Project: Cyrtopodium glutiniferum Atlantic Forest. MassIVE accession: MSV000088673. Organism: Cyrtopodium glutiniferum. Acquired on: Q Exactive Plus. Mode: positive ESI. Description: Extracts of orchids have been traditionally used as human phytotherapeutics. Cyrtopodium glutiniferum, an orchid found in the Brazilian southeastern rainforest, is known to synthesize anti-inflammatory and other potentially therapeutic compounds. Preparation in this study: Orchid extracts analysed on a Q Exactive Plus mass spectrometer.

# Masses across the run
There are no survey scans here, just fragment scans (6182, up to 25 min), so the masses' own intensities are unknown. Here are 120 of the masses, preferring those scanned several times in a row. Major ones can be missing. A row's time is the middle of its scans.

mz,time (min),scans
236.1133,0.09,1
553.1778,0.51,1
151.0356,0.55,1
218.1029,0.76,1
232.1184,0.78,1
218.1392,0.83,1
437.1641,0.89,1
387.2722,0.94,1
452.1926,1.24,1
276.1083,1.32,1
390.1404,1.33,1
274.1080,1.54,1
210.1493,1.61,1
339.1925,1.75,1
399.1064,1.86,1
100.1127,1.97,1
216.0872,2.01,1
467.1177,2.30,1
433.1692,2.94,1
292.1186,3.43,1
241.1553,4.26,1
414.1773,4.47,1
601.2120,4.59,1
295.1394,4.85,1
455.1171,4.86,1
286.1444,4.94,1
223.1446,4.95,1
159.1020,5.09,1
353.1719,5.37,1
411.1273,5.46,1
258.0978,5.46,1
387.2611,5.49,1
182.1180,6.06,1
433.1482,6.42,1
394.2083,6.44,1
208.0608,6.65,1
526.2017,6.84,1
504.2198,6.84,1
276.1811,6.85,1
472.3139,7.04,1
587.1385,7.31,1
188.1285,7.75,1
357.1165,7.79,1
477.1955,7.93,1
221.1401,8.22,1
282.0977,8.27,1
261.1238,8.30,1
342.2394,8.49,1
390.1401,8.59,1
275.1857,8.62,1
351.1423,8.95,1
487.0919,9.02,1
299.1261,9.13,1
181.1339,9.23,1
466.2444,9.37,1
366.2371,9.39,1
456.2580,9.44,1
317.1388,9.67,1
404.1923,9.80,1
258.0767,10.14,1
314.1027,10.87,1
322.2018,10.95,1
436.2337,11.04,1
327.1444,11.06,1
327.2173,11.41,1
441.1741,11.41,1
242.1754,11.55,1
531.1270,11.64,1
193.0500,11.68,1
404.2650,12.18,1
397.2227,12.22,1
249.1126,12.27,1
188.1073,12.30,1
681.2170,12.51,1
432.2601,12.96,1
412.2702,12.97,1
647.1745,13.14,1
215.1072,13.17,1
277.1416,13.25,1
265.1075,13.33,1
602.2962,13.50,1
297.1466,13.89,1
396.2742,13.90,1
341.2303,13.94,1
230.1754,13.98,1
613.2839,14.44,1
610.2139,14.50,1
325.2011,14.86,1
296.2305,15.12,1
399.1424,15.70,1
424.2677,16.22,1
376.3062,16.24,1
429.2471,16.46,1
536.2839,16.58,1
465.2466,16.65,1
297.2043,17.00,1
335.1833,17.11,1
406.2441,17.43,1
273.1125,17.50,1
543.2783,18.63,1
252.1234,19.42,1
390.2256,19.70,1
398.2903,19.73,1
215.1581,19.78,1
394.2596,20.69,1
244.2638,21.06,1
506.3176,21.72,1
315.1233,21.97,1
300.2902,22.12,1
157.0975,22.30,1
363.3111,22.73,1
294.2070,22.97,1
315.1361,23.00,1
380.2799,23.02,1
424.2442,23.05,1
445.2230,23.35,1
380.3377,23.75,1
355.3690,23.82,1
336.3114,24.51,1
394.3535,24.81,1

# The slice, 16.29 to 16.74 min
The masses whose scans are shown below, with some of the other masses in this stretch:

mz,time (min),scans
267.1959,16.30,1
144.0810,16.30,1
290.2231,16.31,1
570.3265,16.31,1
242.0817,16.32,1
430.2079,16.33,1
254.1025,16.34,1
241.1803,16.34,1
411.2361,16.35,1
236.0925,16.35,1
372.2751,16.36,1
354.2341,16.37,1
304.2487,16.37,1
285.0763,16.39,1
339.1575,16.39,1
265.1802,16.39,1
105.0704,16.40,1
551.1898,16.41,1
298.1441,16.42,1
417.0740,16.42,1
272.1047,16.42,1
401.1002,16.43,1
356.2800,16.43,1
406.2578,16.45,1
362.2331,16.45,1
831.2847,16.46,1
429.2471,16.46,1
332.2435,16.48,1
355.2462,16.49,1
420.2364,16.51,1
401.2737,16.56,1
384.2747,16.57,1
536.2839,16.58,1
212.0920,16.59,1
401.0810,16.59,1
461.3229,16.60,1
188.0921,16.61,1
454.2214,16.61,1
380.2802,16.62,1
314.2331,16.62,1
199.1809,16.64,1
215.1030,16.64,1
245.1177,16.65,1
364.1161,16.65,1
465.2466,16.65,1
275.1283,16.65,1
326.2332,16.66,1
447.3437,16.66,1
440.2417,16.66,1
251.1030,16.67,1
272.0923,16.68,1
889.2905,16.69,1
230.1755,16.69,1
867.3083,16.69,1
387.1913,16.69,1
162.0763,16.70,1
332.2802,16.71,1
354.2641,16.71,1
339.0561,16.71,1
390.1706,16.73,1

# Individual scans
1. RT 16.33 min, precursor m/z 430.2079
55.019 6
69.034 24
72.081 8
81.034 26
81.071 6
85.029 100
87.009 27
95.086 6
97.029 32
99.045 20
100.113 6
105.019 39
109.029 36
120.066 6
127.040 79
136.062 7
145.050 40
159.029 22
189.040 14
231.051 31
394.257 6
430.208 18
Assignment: Likely formula C20H28O9 ([M+NH4]+, ion C20H32NO9+).
Assigned peaks:
  m/z 55.019 C3H3O+
  m/z 69.034 C4H5O+
  m/z 81.034 C5H5O+
  m/z 81.071 C6H9+
  m/z 85.029 C4H5O2+
  m/z 87.009 C3H3O3+
  m/z 95.086 C7H11+
  m/z 97.029 C5H5O2+
  m/z 99.045 C5H7O2+
  m/z 105.019 C3H5O4+
  m/z 109.029 C6H5O2+
  m/z 127.040 C6H7O3+
  m/z 145.050 C6H9O4+
  m/z 159.029 C6H7O5+
  m/z 189.040 C7H9O6+
  m/z 231.051 C9H11O7+
  m/z 430.208 C20H32NO9+ (precursor)

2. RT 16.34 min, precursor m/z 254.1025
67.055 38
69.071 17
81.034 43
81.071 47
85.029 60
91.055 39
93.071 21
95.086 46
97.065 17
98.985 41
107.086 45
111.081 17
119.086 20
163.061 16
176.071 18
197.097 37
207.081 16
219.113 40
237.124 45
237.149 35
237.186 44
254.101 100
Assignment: Candidate ion formulas, none certain: C12H16NO5+ 0.79. The first would be C12H15NO5 as [M+H]+. If C12H16NO5+: fragment formulas: 163.061 C6H11O5+, 119.086 C9H11+, 111.081 C7H11O+, 107.086 C8H11+, 97.065 C6H9O+, 95.086 C7H11+, 93.071 C7H9+, 91.055 C7H7+, 85.029 C4H5O2+, 81.071 C6H9+, 81.034 C5H5O+, 69.071 C5H9+, 67.055 C5H7+. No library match.

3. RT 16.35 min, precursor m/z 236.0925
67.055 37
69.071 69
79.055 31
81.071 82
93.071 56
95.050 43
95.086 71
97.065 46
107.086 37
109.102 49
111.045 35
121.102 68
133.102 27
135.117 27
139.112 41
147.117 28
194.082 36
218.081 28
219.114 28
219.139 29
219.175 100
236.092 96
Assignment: Composition C12H14NO4+; not identified further.
Assigned peaks:
  m/z 67.055 C5H7+
  m/z 69.071 C5H9+
  m/z 79.055 C6H7+
  m/z 81.071 C6H9+
  m/z 93.071 C7H9+
  m/z 95.050 C6H7O+
  m/z 95.086 C7H11+
  m/z 97.065 C6H9O+
  m/z 107.086 C8H11+
  m/z 111.045 C6H7O2+
  m/z 121.102 C9H13+
  m/z 133.102 C10H13+
  m/z 194.082 C10H12NO3+ (loss of C2H2O)
  m/z 236.092 C12H14NO4+ (precursor)

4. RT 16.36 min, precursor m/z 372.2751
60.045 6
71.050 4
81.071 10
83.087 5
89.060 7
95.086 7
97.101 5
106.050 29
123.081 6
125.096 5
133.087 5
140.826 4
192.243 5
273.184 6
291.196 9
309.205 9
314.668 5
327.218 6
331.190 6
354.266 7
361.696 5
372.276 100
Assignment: Composition C20H38NO5+; not identified further.
Assigned peaks:
  m/z 60.045 C2H6NO+
  m/z 71.050 C4H7O+
  m/z 81.071 C6H9+
  m/z 83.087 C6H11+
  m/z 95.086 C7H11+
  m/z 97.101 C7H13+
  m/z 106.050 C3H8NO3+
  m/z 123.081 C8H11O+
  m/z 125.096 C8H13O+
  m/z 327.218 C18H31O5+ (loss of C2H7N)
  m/z 354.266 C20H36NO4+ (loss of H2O)
  m/z 372.276 C20H38NO5+ (precursor)

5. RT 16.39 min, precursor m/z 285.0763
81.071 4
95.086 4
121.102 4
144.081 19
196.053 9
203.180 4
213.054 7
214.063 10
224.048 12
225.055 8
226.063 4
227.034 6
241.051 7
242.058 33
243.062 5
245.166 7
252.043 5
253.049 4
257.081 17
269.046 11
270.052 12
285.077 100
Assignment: Likely formula C16H12O5 ([M+H]+, ion C16H13O5+).
Assigned peaks:
  m/z 196.053 C13H8O2+•
  m/z 214.063 C13H10O3+•
  m/z 224.048 C14H8O3+•
  m/z 225.055 C14H9O3+ (loss of C2H4O2)
  m/z 227.034 C13H7O4+ (loss of C3H6O)
  m/z 241.051 C14H9O4+ (loss of C2H4O)
  m/z 242.058 C14H10O4+•
  m/z 252.043 C15H8O4+•
  m/z 269.046 C15H9O5+ (loss of CH4)
  m/z 285.077 C16H13O5+ (precursor)

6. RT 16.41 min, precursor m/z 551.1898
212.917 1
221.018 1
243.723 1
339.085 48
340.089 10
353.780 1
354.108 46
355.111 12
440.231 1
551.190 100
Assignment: Likely formula C28H32O10 ([M+Na]+, ion C28H32NaO10+).
Assigned peaks:
  m/z 339.085 C17H16NaO6+
  m/z 354.108 C18H19NaO6+•
  m/z 551.190 C28H32NaO10+ (precursor)
Ranked candidates for C28H32O10 [M+Na]+:
  14% COc1cc(C(O)C(CO)Oc2c(OC)cc(C=Cc3cc(OC)c(O)c(OC)c3)cc2OC)ccc1O (in silico)
  9% COc1ccc2c(c1)C(CO)C(c1cc(OC)c(OC(CO)C(O)c3ccc(O)c(OC)c3)c(OC)c1)O2
  77% none of these

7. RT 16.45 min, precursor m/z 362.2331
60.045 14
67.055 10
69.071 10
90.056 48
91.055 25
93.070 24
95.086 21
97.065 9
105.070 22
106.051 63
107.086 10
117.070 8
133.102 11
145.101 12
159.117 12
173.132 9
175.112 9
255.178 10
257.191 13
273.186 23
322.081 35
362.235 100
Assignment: Composition C21H32NO4+; not identified further.
Assigned peaks:
  m/z 60.045 C2H6NO+
  m/z 67.055 C5H7+
  m/z 69.071 C5H9+
  m/z 90.056 C3H8NO2+
  m/z 91.055 C7H7+
  m/z 93.070 C7H9+
  m/z 95.086 C7H11+
  m/z 97.065 C6H9O+
  m/z 105.070 C8H9+
  m/z 106.051 C3H8NO3+
  m/z 107.086 C8H11+
  m/z 117.070 C9H9+
  m/z 133.102 C10H13+
  m/z 145.101 C11H13+
  m/z 159.117 C12H15+
  m/z 257.191 C18H25O+
  m/z 273.186 C18H25O2+ (loss of C3H7NO2)
  m/z 362.235 C21H32NO4+ (precursor)

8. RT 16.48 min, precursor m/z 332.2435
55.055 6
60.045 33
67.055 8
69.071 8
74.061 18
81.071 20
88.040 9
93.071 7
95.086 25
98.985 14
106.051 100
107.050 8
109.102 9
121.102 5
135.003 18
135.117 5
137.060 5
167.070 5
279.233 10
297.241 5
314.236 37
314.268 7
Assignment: Likely formula C17H33NO5 ([M+H]+, ion C17H34NO5+).
Assigned peaks:
  m/z 55.055 C4H7+
  m/z 60.045 C2H6NO+
  m/z 67.055 C5H7+
  m/z 69.071 C5H9+
  m/z 74.061 C3H8NO+
  m/z 81.071 C6H9+
  m/z 88.040 C3H6NO2+
  m/z 93.071 C7H9+
  m/z 95.086 C7H11+
  m/z 106.051 C3H8NO3+
  m/z 107.050 C7H7O+
  m/z 109.102 C8H13+
  m/z 121.102 C9H13+
  m/z 135.117 C10H15+
  m/z 137.060 C8H9O2+

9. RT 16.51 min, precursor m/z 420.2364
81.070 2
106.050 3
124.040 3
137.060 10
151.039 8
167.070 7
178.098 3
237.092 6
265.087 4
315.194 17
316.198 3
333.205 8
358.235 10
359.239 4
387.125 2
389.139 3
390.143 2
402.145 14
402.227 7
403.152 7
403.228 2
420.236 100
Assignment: Likely formula C21H35NO6 ([M+Na]+, ion C21H35NNaO6+).
Assigned peaks:
  m/z 81.070 C6H9+
  m/z 106.050 C3H8NO3+
  m/z 124.040 C6H6NO2+
  m/z 137.060 C8H9O2+
  m/z 151.039 C8H7O3+
  m/z 167.070 C9H11O3+
  m/z 315.194 C18H28NaO3+
  m/z 333.205 C18H30NaO4+ (loss of C3H5NO2)
  m/z 402.227 C21H33NNaO5+ (loss of H2O)
  m/z 420.236 C21H35NNaO6+ (precursor)

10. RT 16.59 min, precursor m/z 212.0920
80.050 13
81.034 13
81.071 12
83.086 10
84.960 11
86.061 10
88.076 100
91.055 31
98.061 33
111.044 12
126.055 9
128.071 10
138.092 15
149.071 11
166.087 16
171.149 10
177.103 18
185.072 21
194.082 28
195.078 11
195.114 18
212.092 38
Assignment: Composition C10H14NO4+; not identified further.
Assigned peaks:
  m/z 80.050 C5H6N+
  m/z 81.034 C5H5O+
  m/z 81.071 C6H9+
  m/z 83.086 C6H11+
  m/z 86.061 C4H8NO+
  m/z 88.076 C4H10NO+
  m/z 91.055 C7H7+
  m/z 98.061 C5H8NO+
  m/z 111.044 C6H7O2+
  m/z 126.055 C6H8NO2+ (loss of C4H6O2)
  m/z 128.071 C6H10NO2+ (loss of C4H4O2)
  m/z 138.092 C8H12NO+ (loss of C2H2O3)
  m/z 166.087 C9H12NO2+ (loss of CH2O2)
  m/z 194.082 C10H12NO3+ (loss of H2O)
  m/z 212.092 C10H14NO4+ (precursor)

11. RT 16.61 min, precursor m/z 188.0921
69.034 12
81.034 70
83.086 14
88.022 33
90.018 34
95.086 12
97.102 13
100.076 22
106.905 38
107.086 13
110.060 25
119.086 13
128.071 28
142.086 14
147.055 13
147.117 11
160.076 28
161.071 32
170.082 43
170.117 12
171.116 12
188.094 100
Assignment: Composition C8H14NO4+; not identified further.
Assigned peaks:
  m/z 69.034 C4H5O+
  m/z 81.034 C5H5O+
  m/z 83.086 C6H11+
  m/z 95.086 C7H11+ (loss of CH3NO4)
  m/z 97.102 C7H13+ (loss of CHNO4)
  m/z 100.076 C5H10NO+ (loss of C3H4O3)
  m/z 110.060 C6H8NO+ (loss of C2H6O3)
  m/z 128.071 C6H10NO2+ (loss of C2H4O2)
  m/z 142.086 C7H12NO2+ (loss of CH2O2)
  m/z 170.082 C8H12NO3+ (loss of H2O)
  m/z 188.094 C8H14NO4+ (precursor)

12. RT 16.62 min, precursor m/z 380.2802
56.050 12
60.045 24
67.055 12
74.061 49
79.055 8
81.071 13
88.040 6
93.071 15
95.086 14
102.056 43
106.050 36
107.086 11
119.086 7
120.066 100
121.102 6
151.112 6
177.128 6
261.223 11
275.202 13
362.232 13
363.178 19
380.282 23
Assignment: Likely formula C22H37NO4 ([M+H]+, ion C22H38NO4+).
Assigned peaks:
  m/z 56.050 C3H6N+
  m/z 60.045 C2H6NO+
  m/z 67.055 C5H7+
  m/z 74.061 C3H8NO+
  m/z 79.055 C6H7+
  m/z 81.071 C6H9+
  m/z 88.040 C3H6NO2+
  m/z 93.071 C7H9+
  m/z 95.086 C7H11+
  m/z 102.056 C4H8NO2+
  m/z 106.050 C3H8NO3+
  m/z 107.086 C8H11+
  m/z 119.086 C9H11+
  m/z 120.066 C4H10NO3+
  m/z 121.102 C9H13+
  m/z 151.112 C10H15O+
  m/z 177.128 C12H17O+
  m/z 261.223 C18H29O+
  m/z 275.202 C18H27O2+
  m/z 380.282 C22H38NO4+ (precursor)

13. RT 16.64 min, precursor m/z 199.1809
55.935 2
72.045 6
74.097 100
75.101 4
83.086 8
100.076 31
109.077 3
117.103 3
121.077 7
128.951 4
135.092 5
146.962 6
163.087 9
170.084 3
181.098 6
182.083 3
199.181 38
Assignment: Likely formula C11H22N2O ([M+H]+, ion C11H23N2O+).
Assigned peaks:
  m/z 72.045 C3H6NO+
  m/z 74.097 C4H12N+
  m/z 83.086 C6H11+
  m/z 100.076 C5H10NO+ (loss of C6H13N)
  m/z 199.181 C11H23N2O+ (precursor)
Ranked candidates for C11H22N2O [M+H]+:
  17% 3-cyclohexyl-1,1-diethylurea, CCN(CC)C(=O)NC1CCCCC1
  5% 3-(cyclopentylmethyl)-1,1-diethylurea, CCN(CC)C(=O)NCC1CCCC1
  78% none of these

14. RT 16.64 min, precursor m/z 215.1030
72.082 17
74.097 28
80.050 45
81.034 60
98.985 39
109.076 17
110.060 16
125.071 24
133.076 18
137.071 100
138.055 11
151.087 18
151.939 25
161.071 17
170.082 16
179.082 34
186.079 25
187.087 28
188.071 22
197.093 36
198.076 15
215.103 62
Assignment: Likely formula C9H14N2O4 ([M+H]+, ion C9H15N2O4+).
Assigned peaks:
  m/z 72.082 C4H10N+
  m/z 74.097 C4H12N+
  m/z 80.050 C5H6N+
  m/z 81.034 C5H5O+
  m/z 109.076 C6H9N2+
  m/z 110.060 C6H8NO+
  m/z 125.071 C6H9N2O+ (loss of C3H6O3)
  m/z 133.076 C8H9N2+
  m/z 137.071 C7H9N2O+ (loss of C2H6O3)
  m/z 138.055 C7H8NO2+ (loss of C2H7NO2)
  m/z 151.087 C8H11N2O+ (loss of CH2O2 + H2O)
  m/z 161.071 C9H9N2O+ (loss of 3 H2O)
  m/z 170.082 C8H12NO3+ (loss of CH3NO)
  m/z 179.082 C9H11N2O2+ (loss of 2 H2O)
  m/z 197.093 C9H13N2O3+ (loss of H2O)
  m/z 198.076 C9H12NO4+ (loss of NH3)
  m/z 215.103 C9H15N2O4+ (precursor)
Ranked candidates for C9H14N2O4 [M+H]+:
  8% 1-(5-methylpyrazin-2-yl)butane-1,2,3,4-tetrol, Cc1cnc(C(O)C(O)C(O)CO)cn1
  8% 1-(6-methylpyrazin-2-yl)butane-1,2,3,4-tetrol, Cc1cncc(C(O)C(O)C(O)CO)n1
  84% none of these

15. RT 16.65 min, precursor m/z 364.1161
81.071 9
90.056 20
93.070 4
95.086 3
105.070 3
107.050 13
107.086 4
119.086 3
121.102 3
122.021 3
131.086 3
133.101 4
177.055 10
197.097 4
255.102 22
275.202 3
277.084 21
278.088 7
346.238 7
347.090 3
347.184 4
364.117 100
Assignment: Losses from the precursor: NH3 to 347.090. Low-mass fragments fit 133.101 C10H13+, 131.086 C10H11+, 121.102 C9H13+, 119.086 C9H11+, 107.086 C8H11+, 107.050 C7H7O+, 105.070 C8H9+, 95.086 C7H11+, 93.070 C7H9+, 90.056 C3H8NO2+, 81.071 C6H9+. Candidate ion formulas, none certain: C17H22N3O2S2+ 0.16. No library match.

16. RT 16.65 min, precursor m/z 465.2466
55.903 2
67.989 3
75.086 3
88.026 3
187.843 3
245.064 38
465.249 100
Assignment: Tentative composition C23H38NaO8+.
Assigned peaks:
  m/z 245.064 C8H14NaO7+
  m/z 465.249 C23H38NaO8+ (precursor)
Ranked candidates for C23H38O8 [M+Na]+:
  12% CC(=O)OCC1OC(OC2C=C(C)CCC(O)C(C)=CCC2C(C)C)C(O)C(O)C1O
  3% C=CC(C)(O)CCC=C(C)CC(C=C(C)C)OC1OC(CO)C(O)C(O)C1OC(C)=O
  85% none of these

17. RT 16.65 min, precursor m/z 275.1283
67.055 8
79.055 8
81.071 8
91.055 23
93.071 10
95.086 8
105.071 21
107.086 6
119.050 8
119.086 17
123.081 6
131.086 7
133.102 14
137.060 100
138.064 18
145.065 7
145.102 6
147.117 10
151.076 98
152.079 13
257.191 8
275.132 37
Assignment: Tentatively COc1cc(O)cc(CCc2ccc(O)c(OC)c2)c1 or a related isomer (C16H18O4, [M+H]+). Likely class: Stilbenes.
Assigned peaks:
  m/z 67.055 C5H7+
  m/z 79.055 C6H7+
  m/z 81.071 C6H9+
  m/z 91.055 C7H7+
  m/z 93.071 C7H9+
  m/z 95.086 C7H11+
  m/z 105.071 C8H9+
  m/z 107.086 C8H11+
  m/z 119.050 C8H7O+
  m/z 119.086 C9H11+
  m/z 123.081 C8H11O+
  m/z 131.086 C10H11+
  m/z 133.102 C10H13+
  m/z 137.060 C8H9O2+
  m/z 145.065 C10H9O+
  m/z 145.102 C11H13+
  m/z 147.117 C11H15+
  m/z 151.076 C9H11O2+
  m/z 275.132 C16H19O4+ (precursor)
Ranked candidates for C16H18O4 [M+H]+:
  7% COc1cc(O)cc(CCc2ccc(O)c(OC)c2)c1
  5% Gigantol, COc1cc(O)cc(CCc2ccc(OC)c(O)c2)c1
  88% none of these

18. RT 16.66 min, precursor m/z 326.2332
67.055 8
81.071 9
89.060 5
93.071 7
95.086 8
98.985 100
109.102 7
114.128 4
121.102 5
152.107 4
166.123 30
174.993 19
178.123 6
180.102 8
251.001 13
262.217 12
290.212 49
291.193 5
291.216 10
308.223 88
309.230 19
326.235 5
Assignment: Likely formula C18H31NO4 ([M+H]+, ion C18H32NO4+).
Assigned peaks:
  m/z 67.055 C5H7+
  m/z 81.071 C6H9+
  m/z 93.071 C7H9+
  m/z 95.086 C7H11+
  m/z 109.102 C8H13+
  m/z 121.102 C9H13+
  m/z 166.123 C10H16NO+
  m/z 178.123 C11H16NO+
  m/z 180.102 C10H14NO2+
  m/z 262.217 C17H28NO+ (loss of CH2O2 + H2O)
  m/z 290.212 C18H28NO2+ (loss of 2 H2O)
  m/z 308.223 C18H30NO3+ (loss of H2O)
  m/z 326.235 C18H32NO4+ (precursor)
Ranked candidates for C18H31NO4 [M+H]+:
  9% 8-[3-(7-carboxyheptyl)-1H-azirin-2-yl]octanoic acid, O=C(O)CCCCCCCC1=C(CCCCCCCC(=O)O)N1
  4% 10-Nitrolinoleic acid, CCCCCC=CCC(=CCCCCCCCC(=O)O)[N+](=O)[O-]
  87% none of these

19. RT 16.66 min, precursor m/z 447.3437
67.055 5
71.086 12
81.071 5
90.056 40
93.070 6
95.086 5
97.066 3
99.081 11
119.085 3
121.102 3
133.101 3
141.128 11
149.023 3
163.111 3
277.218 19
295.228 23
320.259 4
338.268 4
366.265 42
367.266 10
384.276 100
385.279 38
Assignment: Low-mass fragments fit 141.128 C9H17O+, 99.081 C6H11O+, 93.070 C7H9+, 90.056 C3H8NO2+, 81.071 C6H9+, 71.086 C5H11+, 67.055 C5H7+. Candidate ion formulas, none certain: C23H47N2O6+ 0.36. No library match.

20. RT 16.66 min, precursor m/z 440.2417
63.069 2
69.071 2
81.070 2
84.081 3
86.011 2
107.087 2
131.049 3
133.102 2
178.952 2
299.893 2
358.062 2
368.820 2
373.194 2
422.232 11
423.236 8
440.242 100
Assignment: Likely formula C24H35NO5 ([M+Na]+, ion C24H35NNaO5+). This scan alone may not settle the call.
Assigned peaks:
  m/z 69.071 C5H9+
  m/z 81.070 C6H9+
  m/z 84.081 C5H10N+
  m/z 107.087 C8H11+
  m/z 131.049 C9H7O+
  m/z 133.102 C10H13+
  m/z 422.232 C24H33NNaO4+ (loss of H2O)
  m/z 440.242 C24H35NNaO5+ (precursor)

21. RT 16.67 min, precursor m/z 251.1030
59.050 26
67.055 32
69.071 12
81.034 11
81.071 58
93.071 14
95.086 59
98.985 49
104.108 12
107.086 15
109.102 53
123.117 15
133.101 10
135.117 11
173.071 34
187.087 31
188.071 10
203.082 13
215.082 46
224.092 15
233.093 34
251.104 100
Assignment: Composition C12H15N2O4+; not identified further. Another ion of the same compound would help confirm this.
Assigned peaks:
  m/z 59.050 C3H7O+
  m/z 67.055 C5H7+
  m/z 69.071 C5H9+
  m/z 81.034 C5H5O+
  m/z 81.071 C6H9+
  m/z 93.071 C7H9+
  m/z 95.086 C7H11+
  m/z 107.086 C8H11+
  m/z 109.102 C8H13+
  m/z 123.117 C9H15+
  m/z 133.101 C10H13+
  m/z 135.117 C10H15+
  m/z 173.071 C10H9N2O+ (loss of C2H6O3)
  m/z 187.087 C11H11N2O+ (loss of CH2O2 + H2O)
  m/z 188.071 C11H10NO2+ (loss of CH5NO2)
  m/z 203.082 C11H11N2O2+ (loss of CH4O2)
  m/z 215.082 C12H11N2O2+ (loss of 2 H2O)
  m/z 224.092 C11H14NO4+ (loss of HCN)
  m/z 233.093 C12H13N2O3+ (loss of H2O)
  m/z 251.104 C12H15N2O4+ (precursor)

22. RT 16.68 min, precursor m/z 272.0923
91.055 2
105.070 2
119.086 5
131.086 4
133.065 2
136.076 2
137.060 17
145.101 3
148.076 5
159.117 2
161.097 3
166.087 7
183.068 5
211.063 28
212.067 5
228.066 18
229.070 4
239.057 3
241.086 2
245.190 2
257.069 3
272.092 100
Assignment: Likely formula C15H13NO4 ([M+H]+, ion C15H14NO4+).
Assigned peaks:
  m/z 91.055 C7H7+
  m/z 105.070 C8H9+
  m/z 119.086 C9H11+
  m/z 131.086 C10H11+
  m/z 133.065 C9H9O+
  m/z 136.076 C8H10NO+
  m/z 137.060 C8H9O2+
  m/z 148.076 C9H10NO+
  m/z 183.068 C12H9NO+•
  m/z 211.063 C13H9NO2+•
  m/z 228.066 C13H10NO3+ (loss of C2H4O)
  m/z 272.092 C15H14NO4+ (precursor)

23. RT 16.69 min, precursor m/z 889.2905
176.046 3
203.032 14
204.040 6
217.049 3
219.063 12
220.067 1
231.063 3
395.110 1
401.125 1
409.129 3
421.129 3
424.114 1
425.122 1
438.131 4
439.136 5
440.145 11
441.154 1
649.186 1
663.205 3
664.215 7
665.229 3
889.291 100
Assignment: Likely formula C44H50O18 ([M+Na]+, ion C44H50NaO18+). Likely class: Furanoid lignans.
Assigned peaks:
  m/z 176.046 C8H9NaO3+•
  m/z 203.032 C9H8NaO4+
  m/z 204.040 C9H9NaO4+•
  m/z 217.049 C10H10NaO4+
  m/z 219.063 C10H12NaO4+
  m/z 395.110 C29H15O2+
  m/z 401.125 C21H21O8+
  m/z 409.129 C21H22NaO7+
  m/z 425.122 C21H22NaO8+
  m/z 438.131 C22H23NaO8+•
  m/z 439.136 C31H19O3+
  m/z 441.154 C22H26NaO8+
  m/z 664.215 C33H37NaO13+•
  m/z 889.291 C44H50NaO18+ (precursor)
Ranked candidates for C44H50O18 [M+Na]+:
  20% COc1cc(C(=O)C(CO)Oc2c(OC)cc(C3OCC4C(c5cc(OC)c(OC(CO)C(=O)c6cc(OC)c(O)c(OC)c6)c(OC)c5)OCC34)cc2OC)cc(OC)c1O (in silico)
  80% none of these

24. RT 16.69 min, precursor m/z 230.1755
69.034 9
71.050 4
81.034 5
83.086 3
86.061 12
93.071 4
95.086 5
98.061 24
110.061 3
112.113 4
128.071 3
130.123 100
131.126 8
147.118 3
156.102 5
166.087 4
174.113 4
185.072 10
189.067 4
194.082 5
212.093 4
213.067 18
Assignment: Likely Icaridin, CCC(C)OC(=O)N1CCCCC1CCO (C12H23NO3, [M+H]+).
Assigned peaks:
  m/z 69.034 C4H5O+
  m/z 81.034 C5H5O+
  m/z 86.061 C4H8NO+
  m/z 95.086 C7H11+
  m/z 98.061 C5H8NO+
  m/z 112.113 C7H14N+
  m/z 130.123 C7H16NO+ from *N1CCCCC1CCO
  m/z 156.102 C8H14NO2+ from *C(=O)N1CCCCC1CCO
  m/z 174.113 C8H16NO3+ from *OC(=O)N1CCCCC1CCO
Ranked candidates for C12H23NO3 [M+H]+:
  81% Icaridin, CCC(C)OC(=O)N1CCCCC1CCO
  19% none of these

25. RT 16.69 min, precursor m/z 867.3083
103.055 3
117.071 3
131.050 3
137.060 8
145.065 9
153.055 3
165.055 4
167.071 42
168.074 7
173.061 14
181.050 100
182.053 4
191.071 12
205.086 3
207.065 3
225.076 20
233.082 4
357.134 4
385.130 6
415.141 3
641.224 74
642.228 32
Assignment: Comes out with scan 23, and the two masses fit one molecule, C44H50O18, as [M+Na]+ there and [M+H]+ here. So this ion is probably C44H51O18+.
Assigned peaks:
  m/z 137.060 C8H9O2+
  m/z 145.065 C10H9O+
  m/z 165.055 C9H9O3+
  m/z 167.071 C9H11O3+
  m/z 173.061 C11H9O2+
  m/z 181.050 C9H9O4+
  m/z 191.071 C11H11O3+
  m/z 225.076 C11H13O5+
  m/z 233.082 C13H13O4+
  m/z 385.130 C21H21O7+
  m/z 641.224 C33H37O13+
Ranked candidates for C44H50O18 [M+H]+:
  13% COc1cc(C(=O)C(CO)Oc2c(OC)cc(C3OCC4C(c5cc(OC)c(OC(CO)C(=O)c6cc(OC)c(O)c(OC)c6)c(OC)c5)OCC34)cc2OC)cc(OC)c1O (in silico)
  87% none of these

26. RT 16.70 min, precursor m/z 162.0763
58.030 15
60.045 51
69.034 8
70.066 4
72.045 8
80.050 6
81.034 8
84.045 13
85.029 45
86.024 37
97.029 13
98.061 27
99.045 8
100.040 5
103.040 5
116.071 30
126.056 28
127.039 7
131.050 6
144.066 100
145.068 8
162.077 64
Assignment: Composition C6H12NO4+; not identified further.
Assigned peaks:
  m/z 58.030 C2H4NO+
  m/z 60.045 C2H6NO+
  m/z 69.034 C4H5O+ (loss of C2H7NO3)
  m/z 70.066 C4H8N+ (loss of C2H4O4)
  m/z 72.045 C3H6NO+ (loss of C3H6O3)
  m/z 80.050 C5H6N+
  m/z 81.034 C5H5O+
  m/z 84.045 C4H6NO+ (loss of C2H6O3)
  m/z 85.029 C4H5O2+ (loss of C2H7NO2)
  m/z 86.024 C3H4NO2+ (loss of C3H8O2)
  m/z 97.029 C5H5O2+
  m/z 98.061 C5H8NO+ (loss of CH2O2 + H2O)
  m/z 99.045 C5H7O2+ (loss of CH5NO2)
  m/z 100.040 C4H6NO2+ (loss of C2H6O2)
  m/z 103.040 C4H7O3+ (loss of C2H5NO)
  m/z 116.071 C5H10NO2+ (loss of CH2O2)
  m/z 126.056 C6H8NO2+ (loss of 2 H2O)
  m/z 127.039 C6H7O3+ (loss of H2O + NH3)
  m/z 144.066 C6H10NO3+ (loss of H2O)
  m/z 162.077 C6H12NO4+ (precursor)

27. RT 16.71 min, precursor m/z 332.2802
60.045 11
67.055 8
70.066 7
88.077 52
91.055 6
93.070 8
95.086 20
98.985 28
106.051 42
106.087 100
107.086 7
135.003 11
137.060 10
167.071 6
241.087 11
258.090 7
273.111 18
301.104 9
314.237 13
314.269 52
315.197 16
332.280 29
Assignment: Composition C18H38NO4+; not identified further.
Assigned peaks:
  m/z 60.045 C2H6NO+
  m/z 67.055 C5H7+
  m/z 70.066 C4H8N+
  m/z 88.077 C4H10NO+
  m/z 91.055 C7H7+
  m/z 93.070 C7H9+
  m/z 95.086 C7H11+
  m/z 106.051 C3H8NO3+
  m/z 106.087 C4H12NO2+
  m/z 107.086 C8H11+
  m/z 137.060 C8H9O2+
  m/z 332.280 C18H38NO4+ (precursor)

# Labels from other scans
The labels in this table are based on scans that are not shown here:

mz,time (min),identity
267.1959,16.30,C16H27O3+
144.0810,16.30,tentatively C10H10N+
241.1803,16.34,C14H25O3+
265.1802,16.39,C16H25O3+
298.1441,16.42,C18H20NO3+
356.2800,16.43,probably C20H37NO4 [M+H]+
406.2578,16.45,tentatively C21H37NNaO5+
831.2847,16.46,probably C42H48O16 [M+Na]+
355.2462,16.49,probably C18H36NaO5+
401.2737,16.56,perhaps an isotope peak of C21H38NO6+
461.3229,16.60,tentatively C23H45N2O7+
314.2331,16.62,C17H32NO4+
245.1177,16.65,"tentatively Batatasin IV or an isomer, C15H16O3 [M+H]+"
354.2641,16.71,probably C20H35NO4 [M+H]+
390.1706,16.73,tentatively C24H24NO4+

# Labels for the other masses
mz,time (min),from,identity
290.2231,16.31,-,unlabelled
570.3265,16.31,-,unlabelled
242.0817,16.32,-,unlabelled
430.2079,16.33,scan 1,probably C20H28O9 [M+NH4]+
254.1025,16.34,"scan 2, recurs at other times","unlabelled (perhaps background, or a peak's tail)"
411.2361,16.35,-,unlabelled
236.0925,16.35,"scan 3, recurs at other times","C12H14NO4+ (perhaps background, or a peak's tail)"
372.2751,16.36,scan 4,C20H38NO5+
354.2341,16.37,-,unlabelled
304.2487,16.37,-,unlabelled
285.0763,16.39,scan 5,probably C16H12O5 [M+H]+
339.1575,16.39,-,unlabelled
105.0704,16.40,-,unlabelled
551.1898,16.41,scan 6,probably C28H32O10 [M+Na]+
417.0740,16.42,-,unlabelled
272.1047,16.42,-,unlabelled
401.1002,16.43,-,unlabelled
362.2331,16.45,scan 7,C21H32NO4+
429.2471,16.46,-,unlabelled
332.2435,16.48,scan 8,probably C17H33NO5 [M+H]+
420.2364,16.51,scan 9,probably C21H35NO6 [M+Na]+
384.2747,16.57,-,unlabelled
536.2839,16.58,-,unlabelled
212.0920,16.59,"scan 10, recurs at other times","C10H14NO4+ (perhaps background, or a peak's tail)"
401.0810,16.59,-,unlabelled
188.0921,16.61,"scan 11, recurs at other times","C8H14NO4+ (perhaps background, or a peak's tail)"
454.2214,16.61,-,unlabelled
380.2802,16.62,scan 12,probably C22H37NO4 [M+H]+
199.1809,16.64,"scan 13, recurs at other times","probably C11H22N2O [M+H]+ (perhaps background, or a peak's tail)"
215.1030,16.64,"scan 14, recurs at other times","probably C9H14N2O4 [M+H]+ (perhaps background, or a peak's tail)"
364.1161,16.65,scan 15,unlabelled
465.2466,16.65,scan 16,tentatively C23H38NaO8+
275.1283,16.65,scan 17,"tentatively COc1cc(O)cc(CCc2ccc(O)c(OC)c2)c1 or an isomer, C16H18O4 [M+H]+"
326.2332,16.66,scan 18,probably C18H31NO4 [M+H]+
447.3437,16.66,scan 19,unlabelled
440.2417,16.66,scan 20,probably C24H35NO5 [M+Na]+
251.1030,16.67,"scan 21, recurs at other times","probably C12H15N2O4+ (perhaps background, or a peak's tail)"
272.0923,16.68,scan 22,probably C15H13NO4 [M+H]+
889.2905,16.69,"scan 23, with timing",probably [M+Na]+ of the molecule that gives 867.3083 (C44H50O18)
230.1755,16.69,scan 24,"likely Icaridin, C12H23NO3 [M+H]+"
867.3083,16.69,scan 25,probably C44H50O18 [M+H]+
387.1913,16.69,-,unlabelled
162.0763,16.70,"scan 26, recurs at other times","C6H12NO4+ (perhaps background, or a peak's tail)"
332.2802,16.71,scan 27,C18H38NO4+
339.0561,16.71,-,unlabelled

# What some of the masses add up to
- At 16.69 min, 2 masses probably come from one molecule, C44H50O18: 867.3083 [M+H]+ and 889.2905 [M+Na]+.